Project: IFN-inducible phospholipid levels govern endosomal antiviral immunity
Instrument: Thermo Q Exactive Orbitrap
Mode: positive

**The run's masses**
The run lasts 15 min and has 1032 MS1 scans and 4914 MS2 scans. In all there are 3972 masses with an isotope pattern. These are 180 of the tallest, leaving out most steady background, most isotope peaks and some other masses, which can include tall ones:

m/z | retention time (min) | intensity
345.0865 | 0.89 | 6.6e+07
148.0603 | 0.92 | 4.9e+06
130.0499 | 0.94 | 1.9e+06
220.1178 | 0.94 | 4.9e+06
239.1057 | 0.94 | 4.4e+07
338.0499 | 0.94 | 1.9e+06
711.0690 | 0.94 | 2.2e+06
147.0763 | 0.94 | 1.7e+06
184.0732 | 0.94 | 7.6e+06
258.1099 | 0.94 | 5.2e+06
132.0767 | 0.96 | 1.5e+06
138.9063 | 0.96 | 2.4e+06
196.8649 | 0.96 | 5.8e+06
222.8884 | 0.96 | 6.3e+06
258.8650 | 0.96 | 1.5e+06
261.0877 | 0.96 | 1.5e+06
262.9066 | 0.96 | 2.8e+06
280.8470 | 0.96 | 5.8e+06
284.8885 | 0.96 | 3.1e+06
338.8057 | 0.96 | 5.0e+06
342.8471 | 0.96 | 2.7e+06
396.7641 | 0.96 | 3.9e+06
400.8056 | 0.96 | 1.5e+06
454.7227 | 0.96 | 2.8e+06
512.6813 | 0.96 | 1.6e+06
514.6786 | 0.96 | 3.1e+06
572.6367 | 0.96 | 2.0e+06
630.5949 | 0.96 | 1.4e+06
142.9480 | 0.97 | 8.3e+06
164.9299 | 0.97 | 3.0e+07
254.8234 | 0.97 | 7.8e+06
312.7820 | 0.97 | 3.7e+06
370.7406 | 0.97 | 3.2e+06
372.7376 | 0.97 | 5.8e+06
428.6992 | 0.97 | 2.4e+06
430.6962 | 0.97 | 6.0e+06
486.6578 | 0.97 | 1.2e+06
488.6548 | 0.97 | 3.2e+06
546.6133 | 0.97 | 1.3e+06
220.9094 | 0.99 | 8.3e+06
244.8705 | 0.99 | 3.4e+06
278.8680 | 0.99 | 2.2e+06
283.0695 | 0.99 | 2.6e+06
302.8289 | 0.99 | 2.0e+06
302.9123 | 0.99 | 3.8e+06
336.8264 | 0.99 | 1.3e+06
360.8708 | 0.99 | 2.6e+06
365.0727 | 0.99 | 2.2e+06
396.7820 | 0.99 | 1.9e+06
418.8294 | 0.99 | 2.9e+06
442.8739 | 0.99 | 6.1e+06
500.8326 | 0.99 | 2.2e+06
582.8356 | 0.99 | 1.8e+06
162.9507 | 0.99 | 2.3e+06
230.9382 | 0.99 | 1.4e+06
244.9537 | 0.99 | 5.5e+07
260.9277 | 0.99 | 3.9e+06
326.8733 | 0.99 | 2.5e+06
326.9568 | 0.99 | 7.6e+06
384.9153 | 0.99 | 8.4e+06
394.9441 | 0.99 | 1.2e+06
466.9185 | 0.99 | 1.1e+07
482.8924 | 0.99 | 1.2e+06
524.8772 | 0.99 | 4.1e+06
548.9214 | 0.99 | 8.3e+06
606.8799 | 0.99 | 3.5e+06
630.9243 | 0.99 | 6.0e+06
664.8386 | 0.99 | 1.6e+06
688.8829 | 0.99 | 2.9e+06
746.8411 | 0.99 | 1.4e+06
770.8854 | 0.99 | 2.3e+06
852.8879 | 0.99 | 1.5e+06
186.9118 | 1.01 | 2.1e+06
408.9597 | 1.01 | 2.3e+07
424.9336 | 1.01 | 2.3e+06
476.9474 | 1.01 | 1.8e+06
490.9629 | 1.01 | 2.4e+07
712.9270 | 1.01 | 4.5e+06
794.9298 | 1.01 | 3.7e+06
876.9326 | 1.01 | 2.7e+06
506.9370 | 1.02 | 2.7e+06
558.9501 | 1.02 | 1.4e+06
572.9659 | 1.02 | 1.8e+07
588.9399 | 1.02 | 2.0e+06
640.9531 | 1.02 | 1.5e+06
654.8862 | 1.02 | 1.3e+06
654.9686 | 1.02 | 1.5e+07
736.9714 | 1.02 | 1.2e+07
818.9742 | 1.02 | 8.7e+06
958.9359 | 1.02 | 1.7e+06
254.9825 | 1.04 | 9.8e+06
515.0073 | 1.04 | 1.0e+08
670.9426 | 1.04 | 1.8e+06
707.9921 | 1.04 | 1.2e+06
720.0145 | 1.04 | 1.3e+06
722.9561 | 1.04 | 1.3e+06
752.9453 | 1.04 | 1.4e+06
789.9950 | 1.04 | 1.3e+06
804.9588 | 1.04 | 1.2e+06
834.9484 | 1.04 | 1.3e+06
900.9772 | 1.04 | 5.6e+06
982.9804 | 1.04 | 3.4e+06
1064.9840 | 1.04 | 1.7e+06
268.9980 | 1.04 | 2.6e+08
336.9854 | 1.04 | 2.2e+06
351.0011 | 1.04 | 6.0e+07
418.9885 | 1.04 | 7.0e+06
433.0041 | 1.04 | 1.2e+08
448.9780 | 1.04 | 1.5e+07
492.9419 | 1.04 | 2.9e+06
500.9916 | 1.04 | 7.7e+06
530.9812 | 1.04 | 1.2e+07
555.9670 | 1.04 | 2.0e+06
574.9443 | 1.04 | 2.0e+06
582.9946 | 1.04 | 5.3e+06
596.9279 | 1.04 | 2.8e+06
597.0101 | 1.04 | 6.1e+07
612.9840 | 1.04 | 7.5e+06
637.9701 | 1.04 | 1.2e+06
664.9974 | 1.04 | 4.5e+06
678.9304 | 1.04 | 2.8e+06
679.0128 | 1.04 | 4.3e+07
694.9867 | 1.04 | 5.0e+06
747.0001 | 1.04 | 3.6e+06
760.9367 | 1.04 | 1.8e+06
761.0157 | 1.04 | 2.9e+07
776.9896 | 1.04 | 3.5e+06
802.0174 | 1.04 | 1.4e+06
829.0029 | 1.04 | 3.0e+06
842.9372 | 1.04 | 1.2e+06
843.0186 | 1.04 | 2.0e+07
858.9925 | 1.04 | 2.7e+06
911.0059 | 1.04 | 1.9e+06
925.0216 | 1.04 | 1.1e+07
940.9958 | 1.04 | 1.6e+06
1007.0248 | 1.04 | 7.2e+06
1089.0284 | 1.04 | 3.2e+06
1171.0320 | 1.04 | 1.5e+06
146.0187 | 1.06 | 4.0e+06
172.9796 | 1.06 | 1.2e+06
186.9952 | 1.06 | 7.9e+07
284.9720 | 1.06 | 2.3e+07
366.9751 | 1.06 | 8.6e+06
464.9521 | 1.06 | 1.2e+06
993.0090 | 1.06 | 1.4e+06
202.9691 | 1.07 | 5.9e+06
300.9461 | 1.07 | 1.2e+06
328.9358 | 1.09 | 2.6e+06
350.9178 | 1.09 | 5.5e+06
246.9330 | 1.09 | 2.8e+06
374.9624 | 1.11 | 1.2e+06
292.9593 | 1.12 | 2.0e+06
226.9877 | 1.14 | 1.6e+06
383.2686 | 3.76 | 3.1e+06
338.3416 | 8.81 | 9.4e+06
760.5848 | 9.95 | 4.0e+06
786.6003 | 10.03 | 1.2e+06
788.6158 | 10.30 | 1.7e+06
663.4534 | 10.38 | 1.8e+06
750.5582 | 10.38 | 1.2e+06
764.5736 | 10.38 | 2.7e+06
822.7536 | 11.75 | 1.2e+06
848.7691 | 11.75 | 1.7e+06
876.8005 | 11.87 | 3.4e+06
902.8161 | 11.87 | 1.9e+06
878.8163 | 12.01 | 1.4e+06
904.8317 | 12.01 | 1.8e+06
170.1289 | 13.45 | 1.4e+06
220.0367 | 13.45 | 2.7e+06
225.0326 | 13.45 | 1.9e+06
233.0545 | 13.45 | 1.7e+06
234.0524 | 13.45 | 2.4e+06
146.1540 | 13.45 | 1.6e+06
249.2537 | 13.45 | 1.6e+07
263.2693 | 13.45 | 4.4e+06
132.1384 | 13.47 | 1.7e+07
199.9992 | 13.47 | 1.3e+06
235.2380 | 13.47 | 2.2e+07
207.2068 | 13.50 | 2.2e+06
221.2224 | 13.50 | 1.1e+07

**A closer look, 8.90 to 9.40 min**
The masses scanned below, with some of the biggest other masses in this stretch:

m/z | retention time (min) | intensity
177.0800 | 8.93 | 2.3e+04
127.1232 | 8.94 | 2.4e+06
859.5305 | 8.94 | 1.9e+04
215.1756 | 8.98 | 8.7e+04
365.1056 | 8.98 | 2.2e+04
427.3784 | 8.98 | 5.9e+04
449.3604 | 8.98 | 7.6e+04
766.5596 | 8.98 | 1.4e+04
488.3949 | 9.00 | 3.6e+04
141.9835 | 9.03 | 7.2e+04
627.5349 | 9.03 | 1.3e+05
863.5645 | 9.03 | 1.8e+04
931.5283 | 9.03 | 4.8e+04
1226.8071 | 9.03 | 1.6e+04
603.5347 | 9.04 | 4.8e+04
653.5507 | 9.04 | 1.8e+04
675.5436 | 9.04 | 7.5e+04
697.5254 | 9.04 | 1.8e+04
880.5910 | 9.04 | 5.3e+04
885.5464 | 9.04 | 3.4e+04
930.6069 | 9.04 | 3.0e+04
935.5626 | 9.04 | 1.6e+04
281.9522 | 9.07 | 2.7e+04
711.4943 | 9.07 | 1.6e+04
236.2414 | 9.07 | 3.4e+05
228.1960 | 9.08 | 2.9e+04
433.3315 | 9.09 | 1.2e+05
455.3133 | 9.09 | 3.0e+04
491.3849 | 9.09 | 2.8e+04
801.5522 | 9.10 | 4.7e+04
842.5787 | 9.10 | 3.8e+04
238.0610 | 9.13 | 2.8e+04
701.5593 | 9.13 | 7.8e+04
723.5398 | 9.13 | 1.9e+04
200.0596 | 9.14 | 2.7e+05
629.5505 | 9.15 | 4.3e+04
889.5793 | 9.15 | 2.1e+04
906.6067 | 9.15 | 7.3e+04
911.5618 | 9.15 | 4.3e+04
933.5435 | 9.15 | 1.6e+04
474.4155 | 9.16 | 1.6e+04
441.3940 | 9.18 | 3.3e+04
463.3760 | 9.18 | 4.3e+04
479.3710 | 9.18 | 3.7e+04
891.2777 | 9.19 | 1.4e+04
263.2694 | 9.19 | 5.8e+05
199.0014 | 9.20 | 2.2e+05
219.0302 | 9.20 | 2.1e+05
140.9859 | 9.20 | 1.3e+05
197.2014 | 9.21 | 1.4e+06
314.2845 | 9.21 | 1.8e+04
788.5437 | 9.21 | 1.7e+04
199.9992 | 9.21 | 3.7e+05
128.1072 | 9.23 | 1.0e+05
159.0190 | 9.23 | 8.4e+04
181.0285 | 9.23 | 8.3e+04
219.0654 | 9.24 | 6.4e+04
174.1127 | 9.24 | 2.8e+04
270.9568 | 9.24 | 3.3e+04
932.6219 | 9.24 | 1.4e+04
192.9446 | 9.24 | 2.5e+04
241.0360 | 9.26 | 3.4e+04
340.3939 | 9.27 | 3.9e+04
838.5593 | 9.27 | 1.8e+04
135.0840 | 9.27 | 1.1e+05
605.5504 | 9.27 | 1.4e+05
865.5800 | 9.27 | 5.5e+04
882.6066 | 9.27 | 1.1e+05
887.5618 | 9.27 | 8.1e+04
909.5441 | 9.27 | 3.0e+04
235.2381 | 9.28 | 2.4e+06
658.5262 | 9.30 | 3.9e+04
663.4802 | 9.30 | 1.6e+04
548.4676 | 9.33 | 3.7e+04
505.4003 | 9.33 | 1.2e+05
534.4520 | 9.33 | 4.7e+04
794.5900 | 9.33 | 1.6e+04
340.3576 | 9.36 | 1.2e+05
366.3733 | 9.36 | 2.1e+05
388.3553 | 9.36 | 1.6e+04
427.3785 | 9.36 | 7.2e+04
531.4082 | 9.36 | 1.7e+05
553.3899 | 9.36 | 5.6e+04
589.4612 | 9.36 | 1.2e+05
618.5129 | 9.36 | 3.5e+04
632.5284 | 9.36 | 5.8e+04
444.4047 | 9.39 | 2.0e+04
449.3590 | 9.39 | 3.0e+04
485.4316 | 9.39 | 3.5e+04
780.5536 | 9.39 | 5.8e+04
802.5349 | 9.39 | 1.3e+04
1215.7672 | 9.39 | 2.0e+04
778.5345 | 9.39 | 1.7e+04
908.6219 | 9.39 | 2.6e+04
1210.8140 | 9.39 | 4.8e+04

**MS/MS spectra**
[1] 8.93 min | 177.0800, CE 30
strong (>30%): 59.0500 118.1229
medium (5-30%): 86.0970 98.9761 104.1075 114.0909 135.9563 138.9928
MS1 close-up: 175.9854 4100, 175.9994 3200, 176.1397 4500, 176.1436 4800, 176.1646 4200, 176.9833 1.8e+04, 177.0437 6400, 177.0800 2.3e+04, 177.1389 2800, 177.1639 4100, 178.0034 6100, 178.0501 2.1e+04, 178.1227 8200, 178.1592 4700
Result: By mass alone: 86.0970 C5H12N+. Possible markers: 86.0970 (leucine or isoleucine immonium). The spectrum may be mixed.

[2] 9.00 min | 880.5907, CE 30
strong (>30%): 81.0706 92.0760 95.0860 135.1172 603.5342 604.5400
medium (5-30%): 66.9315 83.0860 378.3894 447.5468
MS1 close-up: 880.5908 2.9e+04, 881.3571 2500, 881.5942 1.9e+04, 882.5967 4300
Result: Lipid: PI 36:2 (C45H83O13P, [M+NH4]+).
Annotated peaks: 81.0706: C6H9+ | 83.0860: C6H11+ | 95.0860: C7H11+ | 135.1172: C10H15+

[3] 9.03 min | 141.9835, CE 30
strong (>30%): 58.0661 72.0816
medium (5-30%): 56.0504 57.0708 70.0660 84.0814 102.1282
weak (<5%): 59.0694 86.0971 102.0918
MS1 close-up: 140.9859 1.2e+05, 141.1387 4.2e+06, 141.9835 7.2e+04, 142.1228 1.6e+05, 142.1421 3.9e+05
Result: No annotation. The spectrum may be mixed.

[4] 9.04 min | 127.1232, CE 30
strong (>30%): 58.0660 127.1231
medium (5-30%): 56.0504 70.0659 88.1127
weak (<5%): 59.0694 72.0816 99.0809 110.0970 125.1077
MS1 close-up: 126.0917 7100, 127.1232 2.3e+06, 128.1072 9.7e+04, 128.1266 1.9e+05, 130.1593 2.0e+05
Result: C7H15N2+; most likely C7H14N2 as [M+H]+. No structure assigned.
Annotated peaks: 56.0504: C3H6N+ loss of C4H9N | 58.0660: C3H8N+ loss of C4H7N | 70.0659: C4H8N+ loss of C3H7N | 72.0816: C4H10N+ loss of C3H5N | 88.1127: C5H14N+ loss of C2HN | 127.1231: C7H15N2+ (precursor)

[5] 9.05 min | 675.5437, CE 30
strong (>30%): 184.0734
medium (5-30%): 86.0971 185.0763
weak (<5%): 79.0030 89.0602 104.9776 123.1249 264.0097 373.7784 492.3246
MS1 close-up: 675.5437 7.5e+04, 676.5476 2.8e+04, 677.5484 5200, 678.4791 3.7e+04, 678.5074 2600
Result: Level 3: SM 32:1;O2 | C37H75N2O6P | [M+H]+.
Annotated peaks: 86.0971: C5H12N+ | 184.0734: C5H15NO4P+

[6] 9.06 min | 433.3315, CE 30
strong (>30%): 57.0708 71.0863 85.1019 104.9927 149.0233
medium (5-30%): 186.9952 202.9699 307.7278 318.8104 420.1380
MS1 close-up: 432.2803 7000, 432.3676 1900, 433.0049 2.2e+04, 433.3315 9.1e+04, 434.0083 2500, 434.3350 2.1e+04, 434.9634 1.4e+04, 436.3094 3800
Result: C27H45O4+; most likely C27H44O4 as [M+H]+. No structure assigned. A better scan would help confirm this.
Annotated peaks: 57.0708: C4H9+ | 71.0863: C5H11+ | 85.1019: C6H13+ | 149.0233: C8H5O3+
Structure candidates for C27H44O4 [M+H]+, most likely first: CC(C)CCCCCCCOC(=O)c1ccccc1C(=O)OCCCCCCC(C)C (0.12) | 2-O-decyl 1-O-nonyl benzene-1,2-dicarboxylate, CCCCCCCCCCOC(=O)c1ccccc1C(=O)OCCCCCCCCC (0.08) | not listed (0.80)

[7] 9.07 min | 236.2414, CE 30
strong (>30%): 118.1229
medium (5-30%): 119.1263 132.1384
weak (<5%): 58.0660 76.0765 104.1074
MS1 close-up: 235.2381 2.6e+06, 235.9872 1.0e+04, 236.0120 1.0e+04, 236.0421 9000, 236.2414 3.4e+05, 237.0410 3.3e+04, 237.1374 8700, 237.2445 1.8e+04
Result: No annotation.

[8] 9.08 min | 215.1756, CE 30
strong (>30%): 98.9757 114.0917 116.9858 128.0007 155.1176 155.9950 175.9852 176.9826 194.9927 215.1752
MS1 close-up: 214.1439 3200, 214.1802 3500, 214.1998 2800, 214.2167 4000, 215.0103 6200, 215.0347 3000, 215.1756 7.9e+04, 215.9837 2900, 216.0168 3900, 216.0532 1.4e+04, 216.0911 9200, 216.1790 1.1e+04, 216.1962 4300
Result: Best ion formula, uncertain: C11H23N2O2+. This spectrum alone may not be enough to confirm it. Much of the strong signal is not assigned to this ion.

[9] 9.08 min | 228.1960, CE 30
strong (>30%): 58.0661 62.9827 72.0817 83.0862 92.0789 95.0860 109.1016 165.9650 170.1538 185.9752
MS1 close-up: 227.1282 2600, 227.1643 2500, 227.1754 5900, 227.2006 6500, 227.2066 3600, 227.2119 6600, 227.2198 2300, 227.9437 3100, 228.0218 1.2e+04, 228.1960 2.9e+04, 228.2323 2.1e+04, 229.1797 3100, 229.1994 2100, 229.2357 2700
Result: Best ion formula, uncertain: C13H26NO2+. The spectrum may be mixed.
Annotated peaks: 58.0661: C3H8N+ | 72.0817: C4H10N+ | 83.0862: C6H11+ | 95.0860: C7H11+ | 109.1016: C8H13+ | 170.1538: C10H20NO+ loss of C3H6O

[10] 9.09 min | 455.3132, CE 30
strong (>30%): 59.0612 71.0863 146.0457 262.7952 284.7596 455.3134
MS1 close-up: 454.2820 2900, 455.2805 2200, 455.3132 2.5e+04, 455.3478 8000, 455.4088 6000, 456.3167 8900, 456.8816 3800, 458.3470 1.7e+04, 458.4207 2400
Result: Appears at about the same time as scan 6, and the two masses fit one molecule, C27H44O4, as [M+H]+ there and [M+Na]+ here. So this ion is probably C27H44NaO4+.

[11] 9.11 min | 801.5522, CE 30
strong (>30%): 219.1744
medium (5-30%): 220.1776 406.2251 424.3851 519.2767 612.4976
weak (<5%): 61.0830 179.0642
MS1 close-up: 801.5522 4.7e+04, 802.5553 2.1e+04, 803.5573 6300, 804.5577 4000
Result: Likely Irganox 3114, CC(C)(C)c1cc(Cn2c(=O)n(Cc3cc(C(C)(C)C)c(O)c(C(C)(C)C)c3)c(=O)n(Cc3cc(C(C)(C)C)c(O)c(C(C)(C)C)c3)c2=O)cc(C(C)(C)C)c1O (C48H69N3O6, [M+NH4]+).
Annotated peaks: 219.1744: C15H23O+ (piece *Cc1cc(C(C)(C)C)c(O)c(C(C)(C)C)c1) | 406.2251: C22H32NO6+ | 519.2767: C32H39O6+ | 612.4976: C34H66N3O6+
Structure candidates for C48H69N3O6 [M+NH4]+, most likely first: Irganox 3114, CC(C)(C)c1cc(Cn2c(=O)n(Cc3cc(C(C)(C)C)c(O)c(C(C)(C)C)c3)c(=O)n(Cc3cc(C(C)(C)C)c(O)c(C(C)(C)C)c3)c2=O)cc(C(C)(C)C)c1O (0.79) | not listed (0.21)

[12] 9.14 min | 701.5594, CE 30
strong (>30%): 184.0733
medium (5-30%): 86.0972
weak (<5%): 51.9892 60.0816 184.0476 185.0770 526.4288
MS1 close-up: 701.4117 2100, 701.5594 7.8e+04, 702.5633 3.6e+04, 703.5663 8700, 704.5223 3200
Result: [M+H]+ of SM 34:2;O2, C39H77N2O6P (rule-based lipid annotation).
Annotated peaks: 86.0972: C5H12N+ | 184.0733: C5H15NO4P+

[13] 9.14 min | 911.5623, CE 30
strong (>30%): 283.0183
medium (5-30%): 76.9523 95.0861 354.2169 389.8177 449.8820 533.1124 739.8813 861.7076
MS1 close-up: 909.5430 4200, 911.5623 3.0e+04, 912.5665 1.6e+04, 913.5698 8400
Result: Composition C47H85NaO13P+; not identified further. A better scan would help confirm this.

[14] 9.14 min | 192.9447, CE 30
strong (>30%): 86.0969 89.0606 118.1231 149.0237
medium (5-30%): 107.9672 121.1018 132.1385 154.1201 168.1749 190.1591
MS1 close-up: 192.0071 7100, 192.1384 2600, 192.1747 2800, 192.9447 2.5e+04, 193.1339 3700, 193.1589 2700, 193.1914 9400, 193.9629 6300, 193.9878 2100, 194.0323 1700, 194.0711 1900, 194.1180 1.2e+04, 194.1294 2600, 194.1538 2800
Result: Not annotated.

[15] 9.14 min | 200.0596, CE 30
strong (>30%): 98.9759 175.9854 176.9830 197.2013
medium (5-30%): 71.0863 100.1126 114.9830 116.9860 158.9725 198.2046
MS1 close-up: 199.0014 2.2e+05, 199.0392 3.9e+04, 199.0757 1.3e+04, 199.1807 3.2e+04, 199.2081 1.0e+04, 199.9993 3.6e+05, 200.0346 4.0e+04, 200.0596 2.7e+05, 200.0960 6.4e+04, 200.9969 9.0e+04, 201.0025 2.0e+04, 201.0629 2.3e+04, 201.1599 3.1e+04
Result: Unknown. The spectrum may be mixed.

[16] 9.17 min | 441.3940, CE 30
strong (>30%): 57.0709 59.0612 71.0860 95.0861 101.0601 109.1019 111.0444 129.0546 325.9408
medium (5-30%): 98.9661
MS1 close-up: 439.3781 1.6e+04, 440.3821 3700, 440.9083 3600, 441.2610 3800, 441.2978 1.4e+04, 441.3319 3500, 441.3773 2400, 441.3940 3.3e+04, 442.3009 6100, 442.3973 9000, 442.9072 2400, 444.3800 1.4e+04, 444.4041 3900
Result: C27H53O4+; most likely C27H52O4 as [M+H]+. No structure assigned.
Annotated peaks: 57.0709: C4H9+ | 71.0860: C5H11+ | 95.0861: C7H11+ | 101.0601: C5H9O2+ | 109.1019: C8H13+ | 111.0444: C6H7O2+ | 129.0546: C6H9O3+
Structure candidates for C27H52O4 [M+H]+, most likely first: bis(2-ethylhexyl) undecanedioate, CCCCC(CC)COC(=O)CCCCCCCCCC(=O)OCC(CC)CCCC (0.04) | 2-dodecanoyloxypropyl dodecanoate, CCCCCCCCCCCC(=O)OCC(C)OC(=O)CCCCCCCCCCC (0.03) | CCCCCCCCCCCOC(=O)CCCCC(=O)OCCCCCCCCCC (in silico) (0.03) | not listed (0.90)

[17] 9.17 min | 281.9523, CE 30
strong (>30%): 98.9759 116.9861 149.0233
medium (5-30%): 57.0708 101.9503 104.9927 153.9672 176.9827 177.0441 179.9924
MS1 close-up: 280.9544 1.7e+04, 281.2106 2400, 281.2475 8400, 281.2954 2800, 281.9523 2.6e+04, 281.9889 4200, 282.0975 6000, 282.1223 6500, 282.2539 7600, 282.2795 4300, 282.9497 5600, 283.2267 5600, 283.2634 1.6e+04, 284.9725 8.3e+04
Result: Unknown. The spectrum may be mixed.

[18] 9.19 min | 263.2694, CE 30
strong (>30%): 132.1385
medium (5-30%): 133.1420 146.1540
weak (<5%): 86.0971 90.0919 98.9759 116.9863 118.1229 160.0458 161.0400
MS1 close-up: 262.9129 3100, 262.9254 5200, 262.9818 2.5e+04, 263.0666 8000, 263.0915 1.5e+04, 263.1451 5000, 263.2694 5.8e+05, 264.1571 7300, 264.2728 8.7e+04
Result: Composition C14H35N2O2+; not identified further. Class: Organonitrogen compounds. This ion alone may not settle the call.
Annotated peaks: 132.1385: C7H18NO+ | 146.1540: C8H20NO+

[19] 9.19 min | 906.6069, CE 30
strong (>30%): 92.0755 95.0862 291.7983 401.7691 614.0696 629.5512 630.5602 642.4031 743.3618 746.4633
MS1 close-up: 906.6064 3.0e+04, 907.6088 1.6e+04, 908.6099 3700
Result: Elutes with scan 13, and together they fit one molecule, C47H85O13P, as [M+Na]+ there and [M+NH4]+ here. So this ion is probably C47H89NO13P+.
Annotated peaks: 95.0862: C7H11+ | 629.5512: C41H73O4+ | 630.5602: C37H77NO4P+ | 746.4633: C38H69NO11P+

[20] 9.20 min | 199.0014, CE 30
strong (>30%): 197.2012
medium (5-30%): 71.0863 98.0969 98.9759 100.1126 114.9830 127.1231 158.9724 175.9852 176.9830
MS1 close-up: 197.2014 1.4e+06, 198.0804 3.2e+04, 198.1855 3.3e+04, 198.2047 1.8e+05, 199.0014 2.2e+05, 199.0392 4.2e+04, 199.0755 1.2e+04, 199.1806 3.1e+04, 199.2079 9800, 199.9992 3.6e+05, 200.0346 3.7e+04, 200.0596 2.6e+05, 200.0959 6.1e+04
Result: Unassigned. The spectrum may be mixed.

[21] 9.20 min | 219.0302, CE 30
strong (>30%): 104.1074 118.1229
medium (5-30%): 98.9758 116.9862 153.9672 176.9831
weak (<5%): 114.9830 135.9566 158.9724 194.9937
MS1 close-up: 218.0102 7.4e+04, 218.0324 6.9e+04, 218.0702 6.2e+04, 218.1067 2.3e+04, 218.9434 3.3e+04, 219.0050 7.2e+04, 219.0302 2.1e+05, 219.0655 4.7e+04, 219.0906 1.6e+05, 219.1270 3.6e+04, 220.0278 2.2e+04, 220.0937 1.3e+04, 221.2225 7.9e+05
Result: No confident match or formula. The spectrum may be mixed.

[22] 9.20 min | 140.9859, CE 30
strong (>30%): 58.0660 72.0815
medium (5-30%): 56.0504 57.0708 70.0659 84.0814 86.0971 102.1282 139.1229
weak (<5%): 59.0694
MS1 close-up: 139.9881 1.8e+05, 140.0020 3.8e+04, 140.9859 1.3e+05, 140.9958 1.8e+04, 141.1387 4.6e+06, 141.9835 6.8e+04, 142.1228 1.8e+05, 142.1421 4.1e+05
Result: Not annotated. The spectrum may be mixed.

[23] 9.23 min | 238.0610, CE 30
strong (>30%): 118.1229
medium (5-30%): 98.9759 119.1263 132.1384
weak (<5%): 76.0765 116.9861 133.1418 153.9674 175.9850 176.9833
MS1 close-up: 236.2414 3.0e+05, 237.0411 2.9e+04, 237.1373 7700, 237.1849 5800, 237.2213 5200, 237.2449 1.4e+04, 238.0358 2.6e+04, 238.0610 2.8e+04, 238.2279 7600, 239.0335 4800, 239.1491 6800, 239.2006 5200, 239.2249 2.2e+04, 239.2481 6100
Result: Unassigned. The spectrum may be mixed.

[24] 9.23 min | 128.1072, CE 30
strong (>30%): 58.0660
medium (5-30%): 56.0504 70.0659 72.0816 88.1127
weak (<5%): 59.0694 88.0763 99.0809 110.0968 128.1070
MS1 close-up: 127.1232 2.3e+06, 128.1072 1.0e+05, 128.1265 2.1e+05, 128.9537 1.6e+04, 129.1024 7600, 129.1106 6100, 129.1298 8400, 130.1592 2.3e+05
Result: C7H14NO+; most likely C7H13NO as [M+H]+. No structure assigned. The spectrum may be mixed.
Annotated peaks: 56.0504: C3H6N+ loss of C4H8O | 58.0660: C3H8N+ loss of C4H6O | 70.0659: C4H8N+ loss of C3H6O | 72.0816: C4H10N+ loss of C3H4O | 99.0809: C6H11O+ loss of CH3N | 128.1070: C7H14NO+ (precursor)

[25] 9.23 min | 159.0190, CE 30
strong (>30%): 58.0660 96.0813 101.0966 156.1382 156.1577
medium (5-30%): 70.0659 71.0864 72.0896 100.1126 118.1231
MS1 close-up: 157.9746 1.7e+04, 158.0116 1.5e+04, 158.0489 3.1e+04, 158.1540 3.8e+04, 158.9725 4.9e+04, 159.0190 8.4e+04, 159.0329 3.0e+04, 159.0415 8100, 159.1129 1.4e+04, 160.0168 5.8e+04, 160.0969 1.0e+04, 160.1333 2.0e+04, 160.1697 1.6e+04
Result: Unassigned. The spectrum may be mixed.

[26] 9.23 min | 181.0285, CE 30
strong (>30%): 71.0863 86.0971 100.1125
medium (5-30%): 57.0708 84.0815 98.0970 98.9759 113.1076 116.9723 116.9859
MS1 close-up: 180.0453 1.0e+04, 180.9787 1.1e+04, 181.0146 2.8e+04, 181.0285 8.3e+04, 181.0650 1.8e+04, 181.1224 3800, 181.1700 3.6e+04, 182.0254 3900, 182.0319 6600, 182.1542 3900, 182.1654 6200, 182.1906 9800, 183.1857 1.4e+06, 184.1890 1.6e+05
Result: No annotation. The spectrum may be mixed.

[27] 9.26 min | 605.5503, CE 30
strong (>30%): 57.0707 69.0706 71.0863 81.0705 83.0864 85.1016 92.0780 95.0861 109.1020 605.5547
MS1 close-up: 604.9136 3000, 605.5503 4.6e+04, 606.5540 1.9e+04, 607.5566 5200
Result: Best ion formula, uncertain: C39H73O4+.
Annotated peaks: 57.0707: C4H9+ | 69.0706: C5H9+ | 71.0863: C5H11+ | 81.0705: C6H9+ | 83.0864: C6H11+ | 85.1016: C6H13+ | 95.0861: C7H11+ | 109.1020: C8H13+ | 605.5547: C39H73O4+ (precursor)

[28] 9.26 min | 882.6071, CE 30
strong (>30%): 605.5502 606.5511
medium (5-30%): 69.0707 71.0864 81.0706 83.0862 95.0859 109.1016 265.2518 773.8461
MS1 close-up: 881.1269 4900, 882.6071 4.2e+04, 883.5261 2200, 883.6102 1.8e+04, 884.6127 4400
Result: phosphatidylinositol; PI 36:1; C45H85O13P; [M+NH4]+.
Annotated peaks: 69.0707: C5H9+ | 71.0864: C5H11+ | 81.0706: C6H9+ | 83.0862: C6H11+ | 95.0859: C7H11+ | 109.1016: C8H13+

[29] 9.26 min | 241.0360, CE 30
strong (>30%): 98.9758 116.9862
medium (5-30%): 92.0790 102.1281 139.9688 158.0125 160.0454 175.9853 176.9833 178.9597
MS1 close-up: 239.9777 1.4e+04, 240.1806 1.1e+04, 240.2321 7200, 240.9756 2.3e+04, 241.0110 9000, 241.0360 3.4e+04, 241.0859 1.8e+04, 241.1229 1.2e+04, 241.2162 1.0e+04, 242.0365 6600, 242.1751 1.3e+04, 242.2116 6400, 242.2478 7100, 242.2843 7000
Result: Unassigned. The spectrum may be mixed.

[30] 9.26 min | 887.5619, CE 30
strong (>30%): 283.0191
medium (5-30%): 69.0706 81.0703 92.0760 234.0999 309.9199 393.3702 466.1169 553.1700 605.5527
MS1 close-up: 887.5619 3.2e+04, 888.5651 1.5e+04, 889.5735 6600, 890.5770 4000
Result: Appears at about the same time as scan 28, and together they fit one molecule, C45H85O13P, as [M+NH4]+ there and [M+Na]+ here. Likely the lipid PI 36:1 (C45H85O13P, [M+Na]+).
Annotated peaks: 69.0706: C5H9+ | 81.0703: C6H9+ | 283.0191: C6H13NaO9P+ | 605.5527: C39H73O4+

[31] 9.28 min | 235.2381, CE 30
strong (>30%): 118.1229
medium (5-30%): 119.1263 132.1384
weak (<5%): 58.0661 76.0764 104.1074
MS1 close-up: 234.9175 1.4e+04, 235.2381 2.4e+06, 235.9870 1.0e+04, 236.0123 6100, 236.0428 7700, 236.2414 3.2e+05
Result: Best ion formula, uncertain: C12H31N2O2+. This spectrum alone may not be enough to confirm it.
Annotated peaks: 118.1229: C6H16NO+ | 132.1384: C7H18NO+

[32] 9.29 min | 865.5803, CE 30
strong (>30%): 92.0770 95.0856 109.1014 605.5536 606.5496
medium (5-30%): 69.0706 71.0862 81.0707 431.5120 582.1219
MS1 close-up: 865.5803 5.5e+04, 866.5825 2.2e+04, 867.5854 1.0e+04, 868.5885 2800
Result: Comes out with scan 28, and the two masses fit one molecule, C45H85O13P, as [M+NH4]+ there and [M+H]+ here. That would make the ion C45H86O13P+.
Annotated peaks: 69.0706: C5H9+ | 71.0862: C5H11+ | 81.0707: C6H9+ | 95.0856: C7H11+ | 109.1014: C8H13+ | 605.5536: C39H73O4+

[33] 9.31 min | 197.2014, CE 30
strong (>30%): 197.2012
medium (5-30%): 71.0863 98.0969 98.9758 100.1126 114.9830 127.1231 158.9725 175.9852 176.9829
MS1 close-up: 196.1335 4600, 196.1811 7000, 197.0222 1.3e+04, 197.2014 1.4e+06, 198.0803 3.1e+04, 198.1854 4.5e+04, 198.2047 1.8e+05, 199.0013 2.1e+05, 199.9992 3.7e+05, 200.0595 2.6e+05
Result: Best ion formula, uncertain: C12H25N2+. This spectrum alone may not be enough to confirm it.

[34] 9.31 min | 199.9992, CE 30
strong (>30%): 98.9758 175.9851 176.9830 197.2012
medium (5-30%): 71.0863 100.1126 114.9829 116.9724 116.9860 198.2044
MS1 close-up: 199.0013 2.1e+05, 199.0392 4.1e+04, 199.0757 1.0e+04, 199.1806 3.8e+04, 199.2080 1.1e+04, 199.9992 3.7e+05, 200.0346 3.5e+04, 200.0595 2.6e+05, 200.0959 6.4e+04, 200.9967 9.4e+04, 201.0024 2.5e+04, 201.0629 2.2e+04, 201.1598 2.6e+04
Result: Not annotated. The spectrum may be mixed.

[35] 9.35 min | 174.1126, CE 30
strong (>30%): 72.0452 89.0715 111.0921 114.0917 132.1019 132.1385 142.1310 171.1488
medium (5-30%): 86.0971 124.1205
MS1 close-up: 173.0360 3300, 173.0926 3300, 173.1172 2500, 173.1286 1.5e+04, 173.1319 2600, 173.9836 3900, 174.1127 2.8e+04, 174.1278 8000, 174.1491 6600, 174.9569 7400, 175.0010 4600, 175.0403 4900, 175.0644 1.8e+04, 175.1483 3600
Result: C8H16NO3+; most likely C8H15NO3 as [M+H]+. No structure assigned. Much of the strong signal is not assigned to this ion.

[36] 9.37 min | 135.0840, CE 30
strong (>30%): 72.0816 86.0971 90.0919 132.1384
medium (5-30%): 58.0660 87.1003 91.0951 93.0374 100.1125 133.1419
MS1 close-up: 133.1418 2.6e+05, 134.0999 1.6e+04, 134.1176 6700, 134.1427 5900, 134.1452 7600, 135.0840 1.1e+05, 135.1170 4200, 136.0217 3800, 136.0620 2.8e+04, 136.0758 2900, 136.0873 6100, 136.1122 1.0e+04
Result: Losses from the precursor: C3H6 to 93.0374.

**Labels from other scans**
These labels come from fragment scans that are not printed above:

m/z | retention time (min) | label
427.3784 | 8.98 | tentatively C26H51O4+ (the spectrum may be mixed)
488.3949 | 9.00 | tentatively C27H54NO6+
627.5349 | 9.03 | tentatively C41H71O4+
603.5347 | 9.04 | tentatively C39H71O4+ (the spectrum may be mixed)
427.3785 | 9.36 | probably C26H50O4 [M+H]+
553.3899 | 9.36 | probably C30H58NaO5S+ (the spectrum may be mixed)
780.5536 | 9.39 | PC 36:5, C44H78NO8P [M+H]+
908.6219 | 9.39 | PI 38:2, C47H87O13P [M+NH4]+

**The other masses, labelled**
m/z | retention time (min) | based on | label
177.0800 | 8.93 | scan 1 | unknown
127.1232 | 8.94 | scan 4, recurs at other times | probably C7H14N2 [M+H]+ (perhaps background, or a peak's tail)
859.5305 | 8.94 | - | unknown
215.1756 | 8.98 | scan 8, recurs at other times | tentatively C11H23N2O2+ (the spectrum may be mixed) (perhaps background, or a peak's tail)
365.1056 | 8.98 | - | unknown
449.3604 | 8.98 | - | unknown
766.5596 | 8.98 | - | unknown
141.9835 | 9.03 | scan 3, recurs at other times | unknown (perhaps background, or a peak's tail)
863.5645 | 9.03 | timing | probably [M+H]+ of the molecule that gives 880.5910 (PI 36:2)
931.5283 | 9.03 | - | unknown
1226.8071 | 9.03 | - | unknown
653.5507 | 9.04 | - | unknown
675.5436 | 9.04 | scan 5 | SM 32:1;O2, C37H75N2O6P [M+H]+
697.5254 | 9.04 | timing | probably [M+Na]+ of the molecule that gives 675.5436 (SM 32:1;O2)
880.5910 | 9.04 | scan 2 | PI 36:2, C45H83O13P [M+NH4]+
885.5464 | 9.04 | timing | probably [M+Na]+ of the molecule that gives 880.5910 (PI 36:2)
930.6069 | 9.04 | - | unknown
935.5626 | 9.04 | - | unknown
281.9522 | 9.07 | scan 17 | unknown
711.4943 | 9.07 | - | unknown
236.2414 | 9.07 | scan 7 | unknown
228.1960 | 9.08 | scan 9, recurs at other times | tentatively C13H26NO2+ (the spectrum may be mixed) (perhaps background, or a peak's tail)
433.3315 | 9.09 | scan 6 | probably C27H44O4 [M+H]+
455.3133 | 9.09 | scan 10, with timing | probably [M+Na]+ of the molecule that gives 433.3315 (C27H44O4)
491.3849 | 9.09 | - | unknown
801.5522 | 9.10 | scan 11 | likely Irganox 3114, C48H69N3O6 [M+NH4]+, usually a lab contaminant
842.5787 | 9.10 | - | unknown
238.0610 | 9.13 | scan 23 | unknown
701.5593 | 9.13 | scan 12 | SM 34:2;O2, C39H77N2O6P [M+H]+
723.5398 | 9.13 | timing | probably [M+Na]+ of the molecule that gives 701.5593 (SM 34:2;O2)
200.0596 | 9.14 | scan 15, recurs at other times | unknown (perhaps background, or a peak's tail)
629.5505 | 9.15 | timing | probably an in-source fragment of the molecule that gives 906.6067 (tentatively C47H85O13P)
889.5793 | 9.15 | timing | probably [M+H]+ of the molecule that gives 906.6067 (tentatively C47H85O13P)
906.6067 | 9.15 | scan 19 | tentatively C47H89NO13P+, which with 889.5793, 911.5618, 933.5435 and 629.5505 fits [M+NH4]+ of C47H85O13P
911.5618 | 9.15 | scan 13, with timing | probably [M+Na]+ of the molecule that gives 906.6067 (tentatively C47H85O13P)
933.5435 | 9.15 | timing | probably [M+2Na-H]+ of the molecule that gives 906.6067 (tentatively C47H85O13P)
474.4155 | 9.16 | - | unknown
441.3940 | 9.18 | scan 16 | probably C27H52O4 [M+H]+
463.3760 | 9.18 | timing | probably [M+Na]+ of the molecule that gives 441.3940 (C27H52O4)
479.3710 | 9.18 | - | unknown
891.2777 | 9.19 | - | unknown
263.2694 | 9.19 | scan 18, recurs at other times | probably C14H35N2O2+ (perhaps background, or a peak's tail)
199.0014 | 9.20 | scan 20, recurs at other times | unknown (perhaps background, or a peak's tail)
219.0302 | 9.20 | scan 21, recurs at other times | unknown (perhaps background, or a peak's tail)
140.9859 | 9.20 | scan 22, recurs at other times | unknown (perhaps background, or a peak's tail)
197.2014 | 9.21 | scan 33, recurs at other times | tentatively C12H25N2+ (perhaps background, or a peak's tail)
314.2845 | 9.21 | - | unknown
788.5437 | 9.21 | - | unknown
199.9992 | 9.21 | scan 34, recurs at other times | unknown (perhaps background, or a peak's tail)
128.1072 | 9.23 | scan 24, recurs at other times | probably C7H13NO [M+H]+ (the spectrum may be mixed) (perhaps background, or a peak's tail)
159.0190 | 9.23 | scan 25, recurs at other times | unknown (perhaps background, or a peak's tail)
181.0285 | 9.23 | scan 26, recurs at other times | unknown (perhaps background, or a peak's tail)
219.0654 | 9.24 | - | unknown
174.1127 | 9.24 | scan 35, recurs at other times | probably C8H15NO3 [M+H]+ (the spectrum may be mixed) (perhaps background, or a peak's tail)
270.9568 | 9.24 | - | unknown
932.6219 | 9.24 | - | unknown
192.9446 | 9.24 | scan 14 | unknown
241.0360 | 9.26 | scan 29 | unknown
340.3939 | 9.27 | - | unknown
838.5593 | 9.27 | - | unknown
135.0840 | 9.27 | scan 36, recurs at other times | unknown (perhaps background, or a peak's tail)
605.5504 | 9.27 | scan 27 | tentatively C39H73O4+
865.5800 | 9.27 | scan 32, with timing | probably [M+H]+ of the molecule that gives 882.6066 (PI 36:1)
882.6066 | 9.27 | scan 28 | PI 36:1, C45H85O13P [M+NH4]+
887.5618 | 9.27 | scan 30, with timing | probably [M+Na]+ of the molecule that gives 882.6066 (PI 36:1)
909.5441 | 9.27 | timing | probably [M+2Na-H]+ of the molecule that gives 882.6066 (PI 36:1)
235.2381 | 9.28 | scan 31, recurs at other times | tentatively C12H31N2O2+ (perhaps background, or a peak's tail)
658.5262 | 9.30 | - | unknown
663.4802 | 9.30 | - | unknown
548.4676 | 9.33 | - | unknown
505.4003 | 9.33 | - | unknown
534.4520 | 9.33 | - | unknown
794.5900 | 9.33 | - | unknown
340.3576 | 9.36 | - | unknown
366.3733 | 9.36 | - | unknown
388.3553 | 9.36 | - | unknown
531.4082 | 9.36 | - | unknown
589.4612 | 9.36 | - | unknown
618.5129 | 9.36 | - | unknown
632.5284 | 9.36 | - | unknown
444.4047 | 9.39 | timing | probably [M+NH4]+ of the molecule that gives 427.3785 (C26H50O4)
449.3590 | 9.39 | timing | probably [M+Na]+ of the molecule that gives 427.3785 (C26H50O4)
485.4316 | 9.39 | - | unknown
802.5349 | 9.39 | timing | probably [M+Na]+ of the molecule that gives 780.5536 (PC 36:5)
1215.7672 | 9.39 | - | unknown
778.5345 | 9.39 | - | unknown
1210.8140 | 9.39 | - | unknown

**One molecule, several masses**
- At 9.04 min, 2 masses probably come from one molecule, SM 32:1;O2 (C37H75N2O6P): 675.5436 [M+H]+ and 697.5254 [M+Na]+.
- At 9.04 min, 3 masses probably come from one molecule, PI 36:2 (C45H83O13P): 880.5910 [M+NH4]+, 863.5645 [M+H]+ and 885.5464 [M+Na]+.
- At 9.09 min, 2 masses probably come from one molecule, C27H44O4: 433.3315 [M+H]+ and 455.3133 [M+Na]+.
- At 9.13 min, 2 masses probably come from one molecule, SM 34:2;O2 (C39H77N2O6P): 701.5593 [M+H]+ and 723.5398 [M+Na]+.
- At 9.15 min, 5 masses probably come from one molecule, C47H85O13P: 906.6067 [M+NH4]+, 889.5793 [M+H]+, 911.5618 [M+Na]+, 933.5435 [M+2Na-H]+ and 629.5505 fragment.
- At 9.18 min, 2 masses probably come from one molecule, C27H52O4: 441.3940 [M+H]+ and 463.3760 [M+Na]+.
- At 9.27 min, 4 masses probably come from one molecule, PI 36:1 (C45H85O13P): 882.6066 [M+NH4]+, 865.5800 [M+H]+, 887.5618 [M+Na]+ and 909.5441 [M+2Na-H]+.
- At 9.36 min, 3 masses probably come from one molecule, C26H50O4: 427.3785 [M+H]+, 449.3590 [M+Na]+ and 444.4047 [M+NH4]+.
- At 9.39 min, 2 masses probably come from one molecule, PC 36:5 (C44H78NO8P): 780.5536 [M+H]+ and 802.5349 [M+Na]+.